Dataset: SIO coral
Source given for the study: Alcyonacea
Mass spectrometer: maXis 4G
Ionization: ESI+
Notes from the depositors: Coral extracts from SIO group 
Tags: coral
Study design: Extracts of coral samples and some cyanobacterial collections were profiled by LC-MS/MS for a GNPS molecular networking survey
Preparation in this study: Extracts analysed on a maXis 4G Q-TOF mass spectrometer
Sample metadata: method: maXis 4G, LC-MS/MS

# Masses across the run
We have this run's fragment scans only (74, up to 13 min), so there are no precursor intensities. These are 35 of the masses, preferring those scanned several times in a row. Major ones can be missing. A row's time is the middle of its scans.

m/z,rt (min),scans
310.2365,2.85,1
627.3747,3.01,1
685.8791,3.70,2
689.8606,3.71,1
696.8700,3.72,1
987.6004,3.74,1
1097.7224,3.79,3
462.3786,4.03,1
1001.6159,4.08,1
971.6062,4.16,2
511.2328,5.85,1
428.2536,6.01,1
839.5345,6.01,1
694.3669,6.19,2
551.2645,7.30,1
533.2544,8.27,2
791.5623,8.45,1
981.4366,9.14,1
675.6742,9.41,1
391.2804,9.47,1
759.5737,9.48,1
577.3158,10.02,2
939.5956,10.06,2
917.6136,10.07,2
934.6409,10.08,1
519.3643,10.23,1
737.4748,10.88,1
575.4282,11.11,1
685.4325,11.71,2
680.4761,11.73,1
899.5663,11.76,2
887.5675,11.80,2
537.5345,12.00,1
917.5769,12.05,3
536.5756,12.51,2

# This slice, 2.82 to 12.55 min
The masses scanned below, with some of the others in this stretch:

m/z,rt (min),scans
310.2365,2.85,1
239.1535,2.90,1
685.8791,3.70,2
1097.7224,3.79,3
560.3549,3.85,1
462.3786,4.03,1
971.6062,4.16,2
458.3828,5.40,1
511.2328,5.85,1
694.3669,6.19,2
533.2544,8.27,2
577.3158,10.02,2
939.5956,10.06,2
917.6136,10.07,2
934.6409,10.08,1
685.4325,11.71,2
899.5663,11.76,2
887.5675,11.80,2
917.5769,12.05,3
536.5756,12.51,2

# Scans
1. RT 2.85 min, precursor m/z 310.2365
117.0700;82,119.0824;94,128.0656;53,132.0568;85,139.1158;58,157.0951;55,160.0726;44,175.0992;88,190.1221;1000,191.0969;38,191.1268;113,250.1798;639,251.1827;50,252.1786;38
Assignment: Formula candidates: C18H32NO3+, score 0.27.

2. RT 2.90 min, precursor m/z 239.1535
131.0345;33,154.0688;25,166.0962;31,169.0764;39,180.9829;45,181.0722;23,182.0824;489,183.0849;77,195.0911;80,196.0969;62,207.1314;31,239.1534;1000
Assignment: Tentative composition C16H19N2+. This spectrum alone may not be enough to confirm it.
Peak assignments:
- 169.0764 C11H9N2+ (loss of C5H10)
- 182.0824 C12H10N2+•
- 195.0911 C13H11N2+ (loss of C3H8)
- 239.1534 C16H19N2+ precursor

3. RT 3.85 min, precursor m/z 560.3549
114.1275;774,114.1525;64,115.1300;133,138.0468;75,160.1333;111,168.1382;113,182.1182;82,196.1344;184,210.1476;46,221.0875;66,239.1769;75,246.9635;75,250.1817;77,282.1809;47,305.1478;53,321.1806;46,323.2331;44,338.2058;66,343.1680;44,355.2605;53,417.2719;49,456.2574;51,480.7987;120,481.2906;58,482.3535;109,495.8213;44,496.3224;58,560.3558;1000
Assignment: By mass alone: 168.1382 C10H18NO+, 160.1333 C8H18NO2+, 114.1275 C7H16N+.

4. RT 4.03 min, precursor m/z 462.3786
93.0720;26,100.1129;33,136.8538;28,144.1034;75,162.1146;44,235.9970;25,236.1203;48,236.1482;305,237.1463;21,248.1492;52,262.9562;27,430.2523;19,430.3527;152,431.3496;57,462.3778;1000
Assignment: Formula candidates: C25H52NO6+, score 0.45. Neutral losses: CH4O to 430.3527.

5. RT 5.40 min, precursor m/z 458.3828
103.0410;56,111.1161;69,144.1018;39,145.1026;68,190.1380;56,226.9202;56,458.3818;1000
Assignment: Tentative composition C26H52NO5+.

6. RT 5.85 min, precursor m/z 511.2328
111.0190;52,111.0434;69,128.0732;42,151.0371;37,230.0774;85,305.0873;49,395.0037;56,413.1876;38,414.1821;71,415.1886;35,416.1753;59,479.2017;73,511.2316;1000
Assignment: Tentative composition C27H37ClN2NaO4+.
Peak assignments:
- 111.0190 C4H3N2O2+
- 111.0434 C6H7O2+
- 151.0371 C6H8NaO3+
- 230.0774 C11H13NNaO3+
- 305.0873 C16H14N2NaO3+
- 413.1876 C25H30ClO3+ (loss of C2H7N2NaO)
- 414.1821 C24H29ClNO3+ (loss of C3H8NNaO)
- 511.2316 C27H37ClN2NaO4+ precursor
Candidates for C27H37ClN2O4 [M+Na]+, with the chance of each:
- Jamaicamide B, C#CCCCC(=CCl)CCC(C)C=CCCC(=O)NCCC(=CC(=O)N1C(=O)C=CC1C)OC 36%
- other 64%

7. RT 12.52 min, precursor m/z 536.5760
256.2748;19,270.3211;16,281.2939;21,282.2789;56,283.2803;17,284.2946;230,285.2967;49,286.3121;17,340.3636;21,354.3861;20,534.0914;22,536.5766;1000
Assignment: Composition C36H74NO+; not identified further. This scan alone may not settle the call.
Peak assignments:
- 282.2789 C18H36NO+
- 284.2946 C18H38NO+
- 536.5766 C36H74NO+ precursor
Candidates for C36H73NO [M+H]+, with the chance of each:
- N-octadecyloctadecanamide, CCCCCCCCCCCCCCCCCCNC(=O)CCCCCCCCCCCCCCCCC 24%
- 16-methyl-N-(16-methylheptadecyl)heptadecanamide, CC(C)CCCCCCCCCCCCCCCNC(=O)CCCCCCCCCCCCCCC(C)C 7%
- other 69%

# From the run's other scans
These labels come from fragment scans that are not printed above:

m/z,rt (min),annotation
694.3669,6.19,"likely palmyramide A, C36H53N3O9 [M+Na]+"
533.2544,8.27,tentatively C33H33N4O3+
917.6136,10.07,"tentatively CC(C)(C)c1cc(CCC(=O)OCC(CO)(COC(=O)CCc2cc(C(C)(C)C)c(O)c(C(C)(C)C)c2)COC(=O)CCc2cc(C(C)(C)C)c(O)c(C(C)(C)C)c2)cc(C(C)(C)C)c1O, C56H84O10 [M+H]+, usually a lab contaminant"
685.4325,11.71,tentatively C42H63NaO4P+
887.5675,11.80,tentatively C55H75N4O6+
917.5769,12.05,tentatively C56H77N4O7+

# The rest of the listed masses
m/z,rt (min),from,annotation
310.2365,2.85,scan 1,unknown
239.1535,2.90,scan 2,tentatively C16H19N2+
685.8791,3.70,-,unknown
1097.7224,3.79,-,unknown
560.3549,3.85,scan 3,unknown
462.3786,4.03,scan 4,unknown
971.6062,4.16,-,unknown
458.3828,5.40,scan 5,tentatively C26H52NO5+
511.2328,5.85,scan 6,tentatively C27H37ClN2NaO4+
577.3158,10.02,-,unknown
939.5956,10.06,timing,"probably [M+Na]+ of the molecule that gives 917.6136 (C56H84O10), usually a lab contaminant"
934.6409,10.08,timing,"probably [M+NH4]+ of the molecule that gives 917.6136 (C56H84O10), usually a lab contaminant"
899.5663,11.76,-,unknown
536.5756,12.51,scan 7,probably C36H74NO+

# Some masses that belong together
- At 10.07 min, 3 masses probably come from one molecule, tentatively CC(C)(C)c1cc(CCC(=O)OCC(CO)(COC(=O)CCc2cc(C(C)(C)C)c(O)c(C(C)(C)C)c2)COC(=O)CCc2cc(C(C)(C)C)c(O)c(C(C)(C)C)c2)cc(C(C)(C)C)c1O (C56H84O10), usually a lab contaminant: 917.6136 [M+H]+, 939.5956 [M+Na]+ and 934.6409 [M+NH4]+.